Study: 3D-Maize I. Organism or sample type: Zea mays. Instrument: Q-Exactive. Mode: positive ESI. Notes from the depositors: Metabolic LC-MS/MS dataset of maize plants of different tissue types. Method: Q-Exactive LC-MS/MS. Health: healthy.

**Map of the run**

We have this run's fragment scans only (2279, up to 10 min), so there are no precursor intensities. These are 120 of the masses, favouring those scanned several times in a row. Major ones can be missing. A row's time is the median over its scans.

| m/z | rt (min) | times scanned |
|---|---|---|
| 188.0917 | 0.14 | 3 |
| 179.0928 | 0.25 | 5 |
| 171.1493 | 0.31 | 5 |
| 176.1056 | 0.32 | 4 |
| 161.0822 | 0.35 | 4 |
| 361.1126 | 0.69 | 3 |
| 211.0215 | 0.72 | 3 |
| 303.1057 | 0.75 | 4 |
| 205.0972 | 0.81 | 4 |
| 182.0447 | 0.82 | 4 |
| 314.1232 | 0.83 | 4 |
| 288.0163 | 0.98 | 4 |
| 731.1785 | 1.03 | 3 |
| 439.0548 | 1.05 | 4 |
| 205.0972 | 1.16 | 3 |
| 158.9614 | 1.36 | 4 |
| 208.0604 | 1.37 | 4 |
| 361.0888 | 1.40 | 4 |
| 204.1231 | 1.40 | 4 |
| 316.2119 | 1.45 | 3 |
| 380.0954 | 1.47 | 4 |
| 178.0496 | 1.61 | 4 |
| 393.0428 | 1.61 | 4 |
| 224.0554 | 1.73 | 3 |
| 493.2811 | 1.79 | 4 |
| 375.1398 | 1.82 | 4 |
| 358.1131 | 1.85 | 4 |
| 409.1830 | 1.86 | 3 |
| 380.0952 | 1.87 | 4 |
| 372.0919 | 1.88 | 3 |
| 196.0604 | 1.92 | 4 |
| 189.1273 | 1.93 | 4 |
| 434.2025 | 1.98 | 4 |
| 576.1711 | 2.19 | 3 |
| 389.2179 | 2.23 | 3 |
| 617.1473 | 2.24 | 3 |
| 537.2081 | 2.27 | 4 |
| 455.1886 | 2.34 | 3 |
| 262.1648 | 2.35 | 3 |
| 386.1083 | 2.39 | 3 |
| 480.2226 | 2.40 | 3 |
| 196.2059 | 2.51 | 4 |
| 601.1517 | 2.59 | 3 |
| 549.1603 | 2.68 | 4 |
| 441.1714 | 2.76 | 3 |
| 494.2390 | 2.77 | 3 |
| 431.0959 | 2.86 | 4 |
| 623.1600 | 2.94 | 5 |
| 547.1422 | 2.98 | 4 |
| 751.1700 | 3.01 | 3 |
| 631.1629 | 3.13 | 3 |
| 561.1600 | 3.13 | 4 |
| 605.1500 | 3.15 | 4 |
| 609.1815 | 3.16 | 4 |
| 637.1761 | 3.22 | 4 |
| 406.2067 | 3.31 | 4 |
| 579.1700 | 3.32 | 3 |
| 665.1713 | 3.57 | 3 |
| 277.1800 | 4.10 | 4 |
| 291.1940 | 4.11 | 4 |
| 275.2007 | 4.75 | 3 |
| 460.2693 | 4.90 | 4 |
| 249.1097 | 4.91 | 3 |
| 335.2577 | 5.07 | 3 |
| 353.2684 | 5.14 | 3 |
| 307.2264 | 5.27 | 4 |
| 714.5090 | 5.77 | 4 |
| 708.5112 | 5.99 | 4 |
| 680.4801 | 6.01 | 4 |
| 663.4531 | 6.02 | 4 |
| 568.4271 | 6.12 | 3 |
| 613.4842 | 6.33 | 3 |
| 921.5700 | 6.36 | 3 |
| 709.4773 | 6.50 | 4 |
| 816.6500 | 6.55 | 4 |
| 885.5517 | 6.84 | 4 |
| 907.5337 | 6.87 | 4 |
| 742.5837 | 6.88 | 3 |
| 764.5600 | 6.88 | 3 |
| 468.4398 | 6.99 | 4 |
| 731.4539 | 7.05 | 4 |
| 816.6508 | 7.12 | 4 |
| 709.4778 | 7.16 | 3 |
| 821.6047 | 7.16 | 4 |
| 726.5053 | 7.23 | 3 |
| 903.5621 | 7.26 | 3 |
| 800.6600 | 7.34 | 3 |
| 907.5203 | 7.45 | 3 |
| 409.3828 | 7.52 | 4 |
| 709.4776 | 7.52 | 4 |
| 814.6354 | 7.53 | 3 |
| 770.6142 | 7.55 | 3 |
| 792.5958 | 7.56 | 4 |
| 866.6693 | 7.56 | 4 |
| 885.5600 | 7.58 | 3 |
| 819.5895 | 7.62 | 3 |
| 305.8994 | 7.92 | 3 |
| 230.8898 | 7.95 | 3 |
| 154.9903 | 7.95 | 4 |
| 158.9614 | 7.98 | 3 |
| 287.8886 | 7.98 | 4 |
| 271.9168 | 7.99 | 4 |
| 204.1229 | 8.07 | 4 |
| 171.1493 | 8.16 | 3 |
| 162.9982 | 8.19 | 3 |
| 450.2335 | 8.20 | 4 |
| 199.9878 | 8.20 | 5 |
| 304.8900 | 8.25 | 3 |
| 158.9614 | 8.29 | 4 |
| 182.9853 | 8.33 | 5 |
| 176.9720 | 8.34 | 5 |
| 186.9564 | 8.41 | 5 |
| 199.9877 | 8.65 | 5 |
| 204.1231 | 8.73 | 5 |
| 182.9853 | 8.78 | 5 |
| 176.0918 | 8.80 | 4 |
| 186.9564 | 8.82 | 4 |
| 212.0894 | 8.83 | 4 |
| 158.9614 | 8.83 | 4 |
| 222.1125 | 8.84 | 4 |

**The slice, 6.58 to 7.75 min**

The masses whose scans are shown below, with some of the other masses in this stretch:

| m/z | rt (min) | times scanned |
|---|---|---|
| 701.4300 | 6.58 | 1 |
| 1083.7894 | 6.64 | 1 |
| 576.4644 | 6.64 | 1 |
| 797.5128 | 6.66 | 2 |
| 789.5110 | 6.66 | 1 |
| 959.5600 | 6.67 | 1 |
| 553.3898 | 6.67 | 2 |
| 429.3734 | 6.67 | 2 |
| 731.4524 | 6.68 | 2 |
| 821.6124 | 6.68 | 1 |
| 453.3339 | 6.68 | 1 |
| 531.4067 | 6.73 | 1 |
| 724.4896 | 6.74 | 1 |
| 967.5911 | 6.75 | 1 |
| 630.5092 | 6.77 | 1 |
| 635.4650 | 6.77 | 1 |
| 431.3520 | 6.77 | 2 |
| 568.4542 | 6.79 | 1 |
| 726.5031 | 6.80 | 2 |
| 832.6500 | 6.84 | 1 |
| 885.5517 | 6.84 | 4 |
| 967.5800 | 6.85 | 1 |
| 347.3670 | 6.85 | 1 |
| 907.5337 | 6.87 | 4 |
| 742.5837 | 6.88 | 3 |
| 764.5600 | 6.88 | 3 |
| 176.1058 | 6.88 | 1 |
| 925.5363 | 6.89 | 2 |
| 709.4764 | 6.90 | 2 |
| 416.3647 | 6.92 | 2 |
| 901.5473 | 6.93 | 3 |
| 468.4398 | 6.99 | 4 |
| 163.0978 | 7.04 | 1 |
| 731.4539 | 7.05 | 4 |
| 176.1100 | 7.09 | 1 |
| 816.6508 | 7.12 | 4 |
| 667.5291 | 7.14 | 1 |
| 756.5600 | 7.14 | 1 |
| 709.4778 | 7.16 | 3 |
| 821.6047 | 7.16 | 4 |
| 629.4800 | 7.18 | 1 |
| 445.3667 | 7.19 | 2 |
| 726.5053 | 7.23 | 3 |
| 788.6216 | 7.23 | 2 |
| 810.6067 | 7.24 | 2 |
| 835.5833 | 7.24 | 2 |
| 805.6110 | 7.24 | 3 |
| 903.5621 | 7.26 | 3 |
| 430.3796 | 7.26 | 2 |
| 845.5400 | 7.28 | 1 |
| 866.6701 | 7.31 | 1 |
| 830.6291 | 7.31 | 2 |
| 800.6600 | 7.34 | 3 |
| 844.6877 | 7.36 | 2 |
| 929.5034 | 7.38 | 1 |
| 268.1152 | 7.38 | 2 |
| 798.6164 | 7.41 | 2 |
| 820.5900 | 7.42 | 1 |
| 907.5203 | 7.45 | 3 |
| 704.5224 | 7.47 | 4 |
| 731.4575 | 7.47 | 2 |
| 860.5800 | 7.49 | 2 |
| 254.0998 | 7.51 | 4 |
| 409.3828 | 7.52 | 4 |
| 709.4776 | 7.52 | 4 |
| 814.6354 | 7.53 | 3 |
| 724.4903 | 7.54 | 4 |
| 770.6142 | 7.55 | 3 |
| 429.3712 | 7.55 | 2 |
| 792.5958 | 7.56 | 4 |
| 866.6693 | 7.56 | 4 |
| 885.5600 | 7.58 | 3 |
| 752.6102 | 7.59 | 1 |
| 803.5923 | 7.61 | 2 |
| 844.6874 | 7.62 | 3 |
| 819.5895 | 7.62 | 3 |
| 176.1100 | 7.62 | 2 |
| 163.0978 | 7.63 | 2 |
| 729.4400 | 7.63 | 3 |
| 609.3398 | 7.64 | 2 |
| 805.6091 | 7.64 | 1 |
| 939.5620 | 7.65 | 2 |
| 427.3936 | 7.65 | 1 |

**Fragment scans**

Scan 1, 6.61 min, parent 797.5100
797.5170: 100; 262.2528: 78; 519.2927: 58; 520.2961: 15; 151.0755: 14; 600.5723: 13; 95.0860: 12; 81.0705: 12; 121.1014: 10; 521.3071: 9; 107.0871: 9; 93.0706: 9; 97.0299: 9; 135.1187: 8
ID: By mass alone: 121.1014 C9H13+, 95.0860 C7H11+, 93.0706 C7H9+, 81.0705 C6H9+.

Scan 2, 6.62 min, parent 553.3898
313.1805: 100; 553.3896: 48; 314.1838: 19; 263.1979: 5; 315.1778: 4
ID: C30H58NaO5S+; most likely C30H58O5S as [M+Na]+. No structure assigned. Confidence 0.71.
Assigned peaks:
- m/z 553.3896 C30H58NaO5S+ precursor
- m/z 313.1805 C15H30NaO3S+
- m/z 263.1979 C15H28NaO2+
Ranked candidates for C30H58O5S [M+Na]+:
- Didodecyl 3,3'-sulphinylbispropionate, CCCCCCCCCCCCOC(=O)CC[S+]([O-])CCC(=O)OCCCCCCCCCCCC 37%
- none of these 63%

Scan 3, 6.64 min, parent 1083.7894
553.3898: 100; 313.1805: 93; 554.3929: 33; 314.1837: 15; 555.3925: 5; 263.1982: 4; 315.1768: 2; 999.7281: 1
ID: Comes out with scan 2, and the two masses fit one molecule, C30H58O5S, as [M+Na]+ there and [2M+Na]+ here. So this ion is probably C60H116NaO10S2+.

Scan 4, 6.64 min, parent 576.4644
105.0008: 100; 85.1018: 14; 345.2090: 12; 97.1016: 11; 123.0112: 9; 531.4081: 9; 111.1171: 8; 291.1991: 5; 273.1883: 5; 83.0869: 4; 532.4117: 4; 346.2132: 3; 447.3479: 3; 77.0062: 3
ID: C32H66NO5S+; most likely C32H62O5S as [M+NH4]+. No structure assigned. Confidence 0.81. Class: Carboxylic acids and derivatives.
Assigned peaks:
- m/z 531.4081 C30H59O5S+ (loss of C2H7N)
- m/z 291.1991 C15H31O3S+
- m/z 273.1883 C15H29O2S+
- m/z 123.0112 C3H7O3S+
- m/z 111.1171 C8H15+
- m/z 105.0008 C3H5O2S+
- m/z 97.1016 C7H13+
- m/z 85.1018 C6H13+
Ranked candidates for C32H62O5S [M+NH4]+:
- CCCCCCCCCCCCCCOC(=O)CCS(=O)CCC(=O)OCCCCCCCCCCCC (in silico) 19%
- none of these 81%

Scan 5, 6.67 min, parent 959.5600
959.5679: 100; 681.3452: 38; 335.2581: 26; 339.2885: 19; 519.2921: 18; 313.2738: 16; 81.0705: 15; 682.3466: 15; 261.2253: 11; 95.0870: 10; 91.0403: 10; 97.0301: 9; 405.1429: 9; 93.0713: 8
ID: By mass alone: 81.0705 C6H9+.

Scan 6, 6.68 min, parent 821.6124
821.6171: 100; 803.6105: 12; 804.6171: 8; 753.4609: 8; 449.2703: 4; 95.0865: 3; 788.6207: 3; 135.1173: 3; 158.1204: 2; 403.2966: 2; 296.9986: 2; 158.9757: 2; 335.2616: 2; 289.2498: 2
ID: Tentative composition C46H86NaO10+. This ion alone may not settle the call.

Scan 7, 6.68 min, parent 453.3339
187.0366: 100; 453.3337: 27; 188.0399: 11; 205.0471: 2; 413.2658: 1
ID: Tentative composition C28H46NaO3+. Confidence 0.58.
Assigned peaks:
- m/z 453.3337 C28H46NaO3+ precursor
- m/z 187.0366 C9H8NaO3+
Ranked candidates for C28H46O3 [M+Na]+:
- Cc1c(O)cc2c(c1C=O)OC(C)(CCCC(C)CCCC(C)CCCC(C)C)CC2 11%
- Cc1cc(O)c(C=O)c2c1OC(C)(CCCC(C)CCCC(C)CCCC(C)C)CC2 10%
- CC(=O)c1c(O)ccc2c1OC(C)(CCCC(C)CCCC(C)CCCC(C)C)CC2 6%
- CC(=O)c1cc2c(cc1O)OC(C)(CCCC(C)CCCC(C)CCCC(C)C)CC2 4%
- none of these 69%

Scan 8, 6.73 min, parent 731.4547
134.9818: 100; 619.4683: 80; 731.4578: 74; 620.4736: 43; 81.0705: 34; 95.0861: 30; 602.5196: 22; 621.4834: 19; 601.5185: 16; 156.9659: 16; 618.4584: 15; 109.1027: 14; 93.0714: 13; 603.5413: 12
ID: By mass alone: 95.0861 C7H11+, 81.0705 C6H9+.

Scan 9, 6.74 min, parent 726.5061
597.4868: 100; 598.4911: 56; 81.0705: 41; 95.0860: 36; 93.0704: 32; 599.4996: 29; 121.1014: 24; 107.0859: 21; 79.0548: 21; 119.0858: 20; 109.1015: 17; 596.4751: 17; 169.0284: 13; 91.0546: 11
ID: Tentative composition C38H74NNaO8P+. This ion alone may not settle the call. Confidence 0.82.
Assigned peaks:
- m/z 599.4996 C37H68NaO4+
- m/z 121.1014 C9H13+
- m/z 119.0858 C9H11+
- m/z 109.1015 C8H13+
- m/z 107.0859 C8H11+
- m/z 95.0860 C7H11+
- m/z 93.0704 C7H9+
- m/z 91.0546 C7H7+
- m/z 81.0705 C6H9+
- m/z 79.0548 C6H7+

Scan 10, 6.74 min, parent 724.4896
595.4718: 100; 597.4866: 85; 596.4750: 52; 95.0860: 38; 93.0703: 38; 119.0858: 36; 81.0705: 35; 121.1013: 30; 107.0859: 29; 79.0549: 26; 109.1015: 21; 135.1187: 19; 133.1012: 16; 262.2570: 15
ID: Tentative composition C40H71NO8P+. Confidence 0.86.
Assigned peaks:
- m/z 597.4866 C39H65O4+
- m/z 133.1012 C10H13+
- m/z 121.1013 C9H13+
- m/z 119.0858 C9H11+
- m/z 109.1015 C8H13+
- m/z 107.0859 C8H11+
- m/z 95.0860 C7H11+
- m/z 93.0703 C7H9+
- m/z 81.0705 C6H9+
- m/z 79.0549 C6H7+

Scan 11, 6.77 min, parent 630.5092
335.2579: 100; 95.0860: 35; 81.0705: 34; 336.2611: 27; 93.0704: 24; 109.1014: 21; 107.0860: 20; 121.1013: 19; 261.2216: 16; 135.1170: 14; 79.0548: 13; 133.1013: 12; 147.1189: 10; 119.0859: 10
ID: Level 3: DG 18:3_18:3 | C39H64O5 | [M+NH4]+. Double-bond positions are not determined.
Assigned peaks:
- m/z 335.2579 C21H35O3+
- m/z 261.2216 C18H29O+
- m/z 135.1170 C10H15+
- m/z 133.1013 C10H13+
- m/z 121.1013 C9H13+
- m/z 119.0859 C9H11+
- m/z 109.1014 C8H13+
- m/z 107.0860 C8H11+
- m/z 95.0860 C7H11+
- m/z 93.0704 C7H9+
- m/z 81.0705 C6H9+
- m/z 79.0548 C6H7+

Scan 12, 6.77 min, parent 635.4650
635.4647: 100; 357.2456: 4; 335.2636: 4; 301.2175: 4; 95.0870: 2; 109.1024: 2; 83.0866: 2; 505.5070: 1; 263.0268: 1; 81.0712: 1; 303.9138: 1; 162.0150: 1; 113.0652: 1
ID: Appears at about the same time as scan 11, and the two masses fit one molecule, C39H64O5, as [M+NH4]+ there and [M+Na]+ here. So this ion is probably C39H64NaO5+.

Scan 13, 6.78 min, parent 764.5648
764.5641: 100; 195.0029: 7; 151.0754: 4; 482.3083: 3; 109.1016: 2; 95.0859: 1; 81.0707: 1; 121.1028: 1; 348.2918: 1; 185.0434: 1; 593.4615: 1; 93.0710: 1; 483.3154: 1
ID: The ion is C42H79NNaO9+. Confidence 0.98. Class: Sphingolipids. This ion alone may not settle the call.
Assigned peaks:
- m/z 764.5641 C42H79NNaO9+ precursor
- m/z 593.4615 C32H65O9+
- m/z 482.3083 C24H45NNaO7+
- m/z 348.2918 C22H38NO2+
- m/z 185.0434 C6H10NaO5+
- m/z 151.0754 C9H11O2+
- m/z 109.1016 C8H13+
- m/z 95.0859 C7H11+
- m/z 93.0710 C7H9+
- m/z 81.0707 C6H9+

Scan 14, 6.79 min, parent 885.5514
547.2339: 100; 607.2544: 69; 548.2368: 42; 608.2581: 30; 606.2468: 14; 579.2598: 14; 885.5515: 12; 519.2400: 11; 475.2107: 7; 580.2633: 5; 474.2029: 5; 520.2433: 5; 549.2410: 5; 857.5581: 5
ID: C55H73N4O6+; most likely C55H72N4O6 as [M+H]+. No structure assigned. Confidence 0.88. Class: Tetrapyrroles and derivatives.
Assigned peaks:
- m/z 885.5515 C55H73N4O6+ precursor
- m/z 857.5581 C54H73N4O5+ (loss of CO)
- m/z 607.2544 C35H35N4O6+
- m/z 606.2468 C35H34N4O6+•
- m/z 579.2598 C34H35N4O5+
- m/z 547.2339 C33H31N4O4+
- m/z 519.2400 C32H31N4O3+
- m/z 474.2029 C27H28N3O5+

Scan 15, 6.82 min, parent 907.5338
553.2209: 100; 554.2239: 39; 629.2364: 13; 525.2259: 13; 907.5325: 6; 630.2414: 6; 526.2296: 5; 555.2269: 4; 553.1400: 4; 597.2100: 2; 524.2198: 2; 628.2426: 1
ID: Appears at about the same time as scan 14, and the two masses fit one molecule, C55H72N4O6, as [M+H]+ there and [M+Na]+ here. That would make the ion C55H72N4NaO6+.
Assigned peaks:
- m/z 907.5325 C55H72N4NaO6+ precursor
- m/z 629.2364 C35H34N4NaO6+
- m/z 553.2209 C33H30N4NaO3+
Ranked candidates for C55H72N4O6 [M+Na]+:
- Pheophytin-b, C=Cc1c(C)c2cc3nc(c4c5[nH]c(cc6nc(cc1[nH]2)C(C=O)=C6CC)c(C)c5C(=O)C4C(=O)OC)C(CCC(=O)OCC=C(C)CCCC(C)CCCC(C)CCCC(C)C)C3C 13%
- none of these 87%

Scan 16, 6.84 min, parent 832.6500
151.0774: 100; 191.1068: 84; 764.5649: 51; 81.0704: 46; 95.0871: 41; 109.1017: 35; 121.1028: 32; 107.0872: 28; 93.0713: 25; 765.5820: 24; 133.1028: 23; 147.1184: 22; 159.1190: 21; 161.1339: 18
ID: By mass alone: 109.1017 C8H13+, 81.0704 C6H9+.

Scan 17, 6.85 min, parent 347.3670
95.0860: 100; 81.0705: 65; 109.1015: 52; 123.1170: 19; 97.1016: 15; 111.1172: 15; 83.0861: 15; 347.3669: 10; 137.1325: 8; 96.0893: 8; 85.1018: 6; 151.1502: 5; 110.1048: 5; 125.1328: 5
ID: Tentative composition C25H47+. Confidence 0.72.
Assigned peaks:
- m/z 347.3669 C25H47+ precursor
- m/z 137.1325 C10H17+
- m/z 125.1328 C9H17+
- m/z 123.1170 C9H15+
- m/z 111.1172 C8H15+
- m/z 109.1015 C8H13+
- m/z 97.1016 C7H13+
- m/z 95.0860 C7H11+
- m/z 85.1018 C6H13+
- m/z 83.0861 C6H11+
- m/z 81.0705 C6H9+

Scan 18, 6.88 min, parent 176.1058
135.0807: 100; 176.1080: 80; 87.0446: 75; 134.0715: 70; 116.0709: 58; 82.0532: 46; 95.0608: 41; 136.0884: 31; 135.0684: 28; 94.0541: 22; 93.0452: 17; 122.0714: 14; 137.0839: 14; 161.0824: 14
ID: Tentative composition C11H14NO+.

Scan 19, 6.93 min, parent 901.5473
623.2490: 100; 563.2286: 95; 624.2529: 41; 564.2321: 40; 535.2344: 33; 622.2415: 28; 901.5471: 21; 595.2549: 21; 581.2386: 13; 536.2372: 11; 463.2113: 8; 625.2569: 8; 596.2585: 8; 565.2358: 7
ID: Tentative composition C55H73N4O7+. Confidence 0.51.
Assigned peaks:
- m/z 901.5471 C55H73N4O7+ precursor
- m/z 623.2490 C35H35N4O7+
- m/z 622.2415 C35H34N4O7+•
- m/z 595.2549 C34H35N4O6+
- m/z 581.2386 C33H33N4O6+
- m/z 563.2286 C33H31N4O5+
- m/z 535.2344 C32H31N4O4+
- m/z 463.2113 C28H31O6+
Ranked candidates for C55H72N4O7 [M+H]+:
- C=CC1=C(C)C2=NC1=CC1=NC(=C(CC)C1=CO)C=c1[nH]c3c(c1C)C(=O)C(O)(C(=O)OC)C=3C1=NC(=C2)C(C)C1CCC(=O)OCC=C(C)CCCC(C)CCCC(C)CCCC(C)C 27%
- none of these 73%

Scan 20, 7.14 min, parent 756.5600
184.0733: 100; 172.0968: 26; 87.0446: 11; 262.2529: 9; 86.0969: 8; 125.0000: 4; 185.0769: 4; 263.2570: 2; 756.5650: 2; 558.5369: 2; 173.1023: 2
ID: By mass alone: 87.0446 C4H7O2+, 86.0969 C5H12N+.

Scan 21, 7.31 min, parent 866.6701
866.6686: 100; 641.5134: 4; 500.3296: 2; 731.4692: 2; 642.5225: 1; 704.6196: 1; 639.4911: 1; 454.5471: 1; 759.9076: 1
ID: Tentative composition C48H93NNaO10+. A better scan would help confirm this.

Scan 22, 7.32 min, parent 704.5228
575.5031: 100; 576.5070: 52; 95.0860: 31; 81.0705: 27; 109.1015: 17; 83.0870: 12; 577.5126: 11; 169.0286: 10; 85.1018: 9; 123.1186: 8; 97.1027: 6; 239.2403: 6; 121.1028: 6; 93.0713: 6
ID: [M+NH4]+ of C38H71O8P; a weak lead is CCCCCC=CCC=CCCCCCCCC(=O)OC(COC(=O)CCCCCCCCCCCCCCC)COP(=O)(O)OC or something close to it. Confidence 0.54. Class: Glycerophospholipids.
Assigned peaks:
- m/z 575.5031 C37H67O4+
- m/z 109.1015 C8H13+
- m/z 95.0860 C7H11+
- m/z 85.1018 C6H13+
- m/z 81.0705 C6H9+

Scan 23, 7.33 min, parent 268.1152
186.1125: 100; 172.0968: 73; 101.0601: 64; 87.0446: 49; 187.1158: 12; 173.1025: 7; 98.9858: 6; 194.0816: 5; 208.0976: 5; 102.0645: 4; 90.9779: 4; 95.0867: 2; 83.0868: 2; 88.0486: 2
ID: C11H19NNaO5+; most likely C11H19NO5 as [M+Na]+. No structure assigned. This ion alone may not settle the call. Confidence 0.82.
Assigned peaks:
- m/z 208.0976 C11H14NO3+
- m/z 194.0816 C10H12NO3+
- m/z 186.1125 C9H16NO3+ (loss of C2H3NaO2)
- m/z 172.0968 C8H14NO3+ (loss of C3H5NaO2)
- m/z 101.0601 C5H9O2+
- m/z 87.0446 C4H7O2+

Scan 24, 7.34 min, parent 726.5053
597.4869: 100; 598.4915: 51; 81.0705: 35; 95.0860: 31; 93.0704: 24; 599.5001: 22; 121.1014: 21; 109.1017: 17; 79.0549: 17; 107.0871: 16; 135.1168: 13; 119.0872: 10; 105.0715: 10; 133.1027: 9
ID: The ion is C40H73NO8P+.

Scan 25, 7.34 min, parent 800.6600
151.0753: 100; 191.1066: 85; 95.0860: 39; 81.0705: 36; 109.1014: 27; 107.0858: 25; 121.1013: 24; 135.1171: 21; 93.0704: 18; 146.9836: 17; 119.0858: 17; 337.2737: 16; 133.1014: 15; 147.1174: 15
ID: By mass alone: 147.1174 C11H15+, 135.1171 C10H15+, 133.1014 C10H13+, 121.1013 C9H13+, 119.0858 C9H11+, 109.1014 C8H13+, 107.0858 C8H11+, 95.0860 C7H11+, 93.0704 C7H9+, 81.0705 C6H9+.

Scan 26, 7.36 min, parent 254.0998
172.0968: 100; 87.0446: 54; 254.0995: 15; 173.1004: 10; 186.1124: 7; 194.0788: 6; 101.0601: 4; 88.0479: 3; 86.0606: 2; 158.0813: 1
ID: [M+Na]+ of C10H17NO5; best candidate, uncertain: 2-[acetyl(2-acetyloxyethyl)amino]ethyl acetate, CC(=O)OCCN(CCOC(C)=O)C(C)=O. Confidence 0.65. Class: Carboxylic acids and derivatives.
Assigned peaks:
- m/z 254.0995 C10H17NNaO5+ precursor
- m/z 194.0788 C8H13NNaO3+ (loss of C2H4O2)
- m/z 186.1124 C9H16NO3+ (loss of CHNaO2)
- m/z 172.0968 C8H14NO3+ (loss of C2H3NaO2)
- m/z 87.0446 C4H7O2+
Ranked candidates for C10H17NO5 [M+Na]+:
- 2-[acetyl(2-acetyloxyethyl)amino]ethyl acetate, CC(=O)OCCN(CCOC(C)=O)C(C)=O 65%
- none of these 35%

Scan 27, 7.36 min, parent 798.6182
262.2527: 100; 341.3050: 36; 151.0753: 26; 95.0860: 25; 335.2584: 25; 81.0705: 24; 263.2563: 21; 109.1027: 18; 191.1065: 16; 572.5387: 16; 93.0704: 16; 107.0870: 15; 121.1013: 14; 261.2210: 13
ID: By mass alone: 121.1013 C9H13+, 95.0860 C7H11+, 93.0704 C7H9+, 81.0705 C6H9+.

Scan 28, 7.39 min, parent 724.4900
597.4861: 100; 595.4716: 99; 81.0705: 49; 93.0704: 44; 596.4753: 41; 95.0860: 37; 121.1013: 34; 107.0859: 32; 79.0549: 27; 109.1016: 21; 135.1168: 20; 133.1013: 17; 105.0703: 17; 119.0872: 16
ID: Tentative composition C40H71NO8P+. Confidence 0.86.
Assigned peaks:
- m/z 135.1168 C10H15+
- m/z 133.1013 C10H13+
- m/z 121.1013 C9H13+
- m/z 109.1016 C8H13+
- m/z 107.0859 C8H11+
- m/z 105.0703 C8H9+
- m/z 95.0860 C7H11+
- m/z 93.0704 C7H9+
- m/z 81.0705 C6H9+
- m/z 79.0549 C6H7+

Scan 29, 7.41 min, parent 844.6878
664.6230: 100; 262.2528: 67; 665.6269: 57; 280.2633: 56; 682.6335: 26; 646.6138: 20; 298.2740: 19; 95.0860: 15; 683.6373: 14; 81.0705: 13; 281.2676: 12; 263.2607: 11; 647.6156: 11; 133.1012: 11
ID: A weak lead: HexCer 42:1;O4, C48H93NO10, [M+H]+. Confidence 0.61.
Assigned peaks:
- m/z 683.6373 C46H83O3+
- m/z 682.6335 C42H84NO5+
- m/z 665.6269 C46H81O2+
- m/z 664.6230 C42H82NO4+
- m/z 647.6156 C46H79O+
- m/z 646.6138 C42H80NO3+
- m/z 298.2740 C18H36NO2+
- m/z 280.2633 C18H34NO+
- m/z 262.2528 C18H32N+
- m/z 133.1012 C10H13+
- m/z 95.0860 C7H11+
- m/z 81.0705 C6H9+

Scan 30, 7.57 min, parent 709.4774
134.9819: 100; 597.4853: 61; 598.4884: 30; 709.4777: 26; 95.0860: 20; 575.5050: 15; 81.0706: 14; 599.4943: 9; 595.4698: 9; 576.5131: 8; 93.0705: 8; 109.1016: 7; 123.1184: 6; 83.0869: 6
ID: C38H71NaO8P+; most likely C38H71O8P as [M+Na]+. No structure assigned. Confidence 0.92. Class: Glycerophospholipids.
Assigned peaks:
- m/z 709.4777 C38H71NaO8P+ precursor
- m/z 575.5050 C37H67O4+
- m/z 134.9819 CH5NaO4P+
- m/z 109.1016 C8H13+
- m/z 95.0860 C7H11+
- m/z 93.0705 C7H9+
- m/z 81.0706 C6H9+

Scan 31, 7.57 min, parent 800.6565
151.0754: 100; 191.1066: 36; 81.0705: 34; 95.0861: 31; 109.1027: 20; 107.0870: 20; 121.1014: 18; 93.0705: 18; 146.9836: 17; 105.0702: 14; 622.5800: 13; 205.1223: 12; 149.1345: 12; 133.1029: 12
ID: By mass alone: 121.1014 C9H13+, 105.0702 C8H9+, 95.0861 C7H11+, 93.0705 C7H9+, 81.0705 C6H9+.

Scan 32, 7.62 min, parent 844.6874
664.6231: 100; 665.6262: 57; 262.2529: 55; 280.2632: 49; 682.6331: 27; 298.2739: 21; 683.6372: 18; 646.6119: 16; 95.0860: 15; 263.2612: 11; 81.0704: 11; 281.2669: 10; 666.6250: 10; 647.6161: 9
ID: A weak lead: HexCer 42:1;O4, C48H93NO10, [M+H]+. Confidence 0.61.
Assigned peaks:
- m/z 683.6372 C46H83O3+
- m/z 682.6331 C42H84NO5+
- m/z 665.6262 C46H81O2+
- m/z 664.6231 C42H82NO4+
- m/z 647.6161 C46H79O+
- m/z 646.6119 C42H80NO3+
- m/z 298.2739 C18H36NO2+
- m/z 280.2632 C18H34NO+
- m/z 262.2529 C18H32N+
- m/z 95.0860 C7H11+
- m/z 81.0704 C6H9+

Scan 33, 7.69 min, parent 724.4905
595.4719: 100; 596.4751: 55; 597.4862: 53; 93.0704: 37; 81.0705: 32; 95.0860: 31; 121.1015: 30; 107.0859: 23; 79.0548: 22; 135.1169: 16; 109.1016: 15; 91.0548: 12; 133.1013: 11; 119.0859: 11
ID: Tentative composition C40H71NO8P+. Confidence 0.86.
Assigned peaks:
- m/z 135.1169 C10H15+
- m/z 133.1013 C10H13+
- m/z 121.1015 C9H13+
- m/z 119.0859 C9H11+
- m/z 109.1016 C8H13+
- m/z 107.0859 C8H11+
- m/z 95.0860 C7H11+
- m/z 93.0704 C7H9+
- m/z 91.0548 C7H7+
- m/z 81.0705 C6H9+
- m/z 79.0548 C6H7+

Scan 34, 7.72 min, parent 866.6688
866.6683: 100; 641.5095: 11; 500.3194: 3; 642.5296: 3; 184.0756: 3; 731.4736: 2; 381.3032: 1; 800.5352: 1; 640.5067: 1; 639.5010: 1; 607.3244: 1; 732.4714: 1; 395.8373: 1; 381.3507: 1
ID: Comes out with scan 32, and the two masses fit one molecule, C48H93NO10, as [M+H]+ there and [M+Na]+ here. That would make the ion C48H93NNaO10+.

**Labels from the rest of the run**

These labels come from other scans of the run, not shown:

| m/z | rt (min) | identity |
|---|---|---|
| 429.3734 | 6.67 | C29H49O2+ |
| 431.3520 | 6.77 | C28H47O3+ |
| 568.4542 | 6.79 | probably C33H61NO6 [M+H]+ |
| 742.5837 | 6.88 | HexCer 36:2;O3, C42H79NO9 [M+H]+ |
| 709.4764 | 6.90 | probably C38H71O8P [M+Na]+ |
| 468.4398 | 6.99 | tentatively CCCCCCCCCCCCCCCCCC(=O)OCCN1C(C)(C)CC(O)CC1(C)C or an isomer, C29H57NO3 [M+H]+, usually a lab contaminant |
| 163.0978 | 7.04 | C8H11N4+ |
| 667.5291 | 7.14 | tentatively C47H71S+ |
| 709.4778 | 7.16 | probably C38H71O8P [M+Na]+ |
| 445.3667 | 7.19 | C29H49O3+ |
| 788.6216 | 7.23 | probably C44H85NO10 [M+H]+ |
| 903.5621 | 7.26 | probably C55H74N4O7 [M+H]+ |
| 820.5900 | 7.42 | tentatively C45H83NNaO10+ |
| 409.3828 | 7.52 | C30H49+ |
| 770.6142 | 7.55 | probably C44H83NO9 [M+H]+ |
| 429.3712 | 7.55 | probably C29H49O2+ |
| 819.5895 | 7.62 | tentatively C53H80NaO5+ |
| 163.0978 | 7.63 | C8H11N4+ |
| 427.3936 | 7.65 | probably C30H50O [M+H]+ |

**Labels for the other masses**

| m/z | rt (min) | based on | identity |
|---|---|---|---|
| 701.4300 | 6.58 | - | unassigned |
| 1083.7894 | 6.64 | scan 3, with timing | probably [2M+Na]+ of the molecule that gives 553.3898 (C30H58O5S) |
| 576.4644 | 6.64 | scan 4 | probably C32H62O5S [M+NH4]+ |
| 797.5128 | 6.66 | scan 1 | unassigned |
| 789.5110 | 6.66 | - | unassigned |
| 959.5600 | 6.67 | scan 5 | unassigned |
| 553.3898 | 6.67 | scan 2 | probably C30H58O5S [M+Na]+ |
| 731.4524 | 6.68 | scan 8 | unassigned |
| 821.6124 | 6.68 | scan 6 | tentatively C46H86NaO10+ |
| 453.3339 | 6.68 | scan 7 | tentatively C28H46NaO3+ |
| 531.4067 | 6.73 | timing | probably [M+H]+ of the molecule that gives 553.3898 (C30H58O5S) |
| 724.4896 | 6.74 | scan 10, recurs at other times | tentatively C40H71NO8P+ (perhaps background, or a peak's tail) |
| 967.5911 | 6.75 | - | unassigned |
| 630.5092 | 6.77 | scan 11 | DG 18:3_18:3, C39H64O5 [M+NH4]+ |
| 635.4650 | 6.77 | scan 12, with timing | probably [M+Na]+ of the molecule that gives 630.5092 (DG 18:3_18:3) |
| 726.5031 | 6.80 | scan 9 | tentatively C38H74NNaO8P+ |
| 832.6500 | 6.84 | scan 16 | unassigned |
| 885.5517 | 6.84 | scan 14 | probably C55H72N4O6 [M+H]+ |
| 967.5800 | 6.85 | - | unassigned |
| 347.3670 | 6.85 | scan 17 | tentatively C25H47+ |
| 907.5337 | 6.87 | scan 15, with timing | probably [M+Na]+ of the molecule that gives 885.5517 (C55H72N4O6) |
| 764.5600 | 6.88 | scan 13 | probably C42H79NNaO9+ |
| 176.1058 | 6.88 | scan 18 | tentatively C11H14NO+ |
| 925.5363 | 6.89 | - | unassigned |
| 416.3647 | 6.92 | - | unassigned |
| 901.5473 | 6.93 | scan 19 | tentatively C55H73N4O7+ |
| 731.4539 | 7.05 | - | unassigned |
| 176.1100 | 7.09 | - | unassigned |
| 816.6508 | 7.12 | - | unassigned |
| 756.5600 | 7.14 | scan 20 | unassigned |
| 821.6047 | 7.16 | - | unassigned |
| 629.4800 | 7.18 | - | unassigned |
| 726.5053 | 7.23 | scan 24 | probably C40H73NO8P+ |
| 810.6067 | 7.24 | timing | probably [M+Na]+ of the molecule that gives 788.6216 (C44H85NO10) |
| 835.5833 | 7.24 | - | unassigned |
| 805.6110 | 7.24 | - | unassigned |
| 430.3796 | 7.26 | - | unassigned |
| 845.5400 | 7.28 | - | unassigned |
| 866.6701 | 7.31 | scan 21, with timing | probably [M+Na]+ of the molecule that gives 844.6877 (tentatively HexCer 42:1;O4) |
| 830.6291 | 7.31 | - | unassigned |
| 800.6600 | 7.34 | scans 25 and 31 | unassigned |
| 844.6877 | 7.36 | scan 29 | tentatively HexCer 42:1;O4, C48H93NO10 [M+H]+ |
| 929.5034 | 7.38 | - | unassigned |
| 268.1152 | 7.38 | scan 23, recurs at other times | probably C11H19NO5 [M+Na]+ (perhaps background, or a peak's tail) |
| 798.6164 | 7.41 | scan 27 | unassigned |
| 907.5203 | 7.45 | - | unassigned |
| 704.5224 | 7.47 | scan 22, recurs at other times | tentatively CCCCCC=CCC=CCCCCCCCC(=O)OC(COC(=O)CCCCCCCCCCCCCCC)COP(=O)(O)OC or an isomer, C38H71O8P [M+NH4]+ (perhaps background, or a peak's tail) |
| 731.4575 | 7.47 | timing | probably [M+2Na-H]+ of the molecule that gives 709.4776 (C38H71O8P) |
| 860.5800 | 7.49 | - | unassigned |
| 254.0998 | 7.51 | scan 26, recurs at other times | tentatively 2-[acetyl(2-acetyloxyethyl)amino]ethyl acetate, C10H17NO5 [M+Na]+, usually a lab contaminant (perhaps background, or a peak's tail) |
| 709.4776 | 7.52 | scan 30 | probably C38H71O8P [M+Na]+ |
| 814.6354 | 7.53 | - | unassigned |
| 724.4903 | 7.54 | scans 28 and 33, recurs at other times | tentatively C40H71NO8P+ (perhaps background, or a peak's tail) |
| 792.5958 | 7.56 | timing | probably [M+Na]+ of the molecule that gives 770.6142 (C44H83NO9) |
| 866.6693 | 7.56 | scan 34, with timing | probably [M+Na]+ of the molecule that gives 844.6874 (tentatively HexCer 42:1;O4) |
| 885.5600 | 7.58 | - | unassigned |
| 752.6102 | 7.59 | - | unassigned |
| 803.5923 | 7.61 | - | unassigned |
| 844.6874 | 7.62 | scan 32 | tentatively HexCer 42:1;O4, C48H93NO10 [M+H]+ |
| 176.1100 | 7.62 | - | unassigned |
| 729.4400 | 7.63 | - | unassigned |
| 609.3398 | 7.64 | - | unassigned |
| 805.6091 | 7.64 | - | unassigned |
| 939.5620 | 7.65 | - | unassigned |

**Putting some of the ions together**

- At 6.67 min, 3 masses probably come from one molecule, C30H58O5S: 553.3898 [M+Na]+, 531.4067 [M+H]+ and 1083.7894 [2M+Na]+.
- At 6.77 min, 2 masses probably come from one molecule, DG 18:3_18:3 (C39H64O5): 630.5092 [M+NH4]+ and 635.4650 [M+Na]+.
- At 6.84 min, 2 masses probably come from one molecule, C55H72N4O6: 885.5517 [M+H]+ and 907.5337 [M+Na]+.
- At 7.23 min, 2 masses probably come from one molecule, C44H85NO10: 788.6216 [M+H]+ and 810.6067 [M+Na]+.
- At 7.36 min, 2 masses probably come from one molecule, tentatively HexCer 42:1;O4 (C48H93NO10): 844.6877 [M+H]+ and 866.6701 [M+Na]+.
- At 7.52 min, 2 masses probably come from one molecule, C38H71O8P: 709.4776 [M+Na]+ and 731.4575 [M+2Na-H]+.
- At 7.55 min, 2 masses probably come from one molecule, C44H83NO9: 770.6142 [M+H]+ and 792.5958 [M+Na]+.
- At 7.62 min, 2 masses probably come from one molecule, tentatively HexCer 42:1;O4 (C48H93NO10): 844.6874 [M+H]+ and 866.6693 [M+Na]+.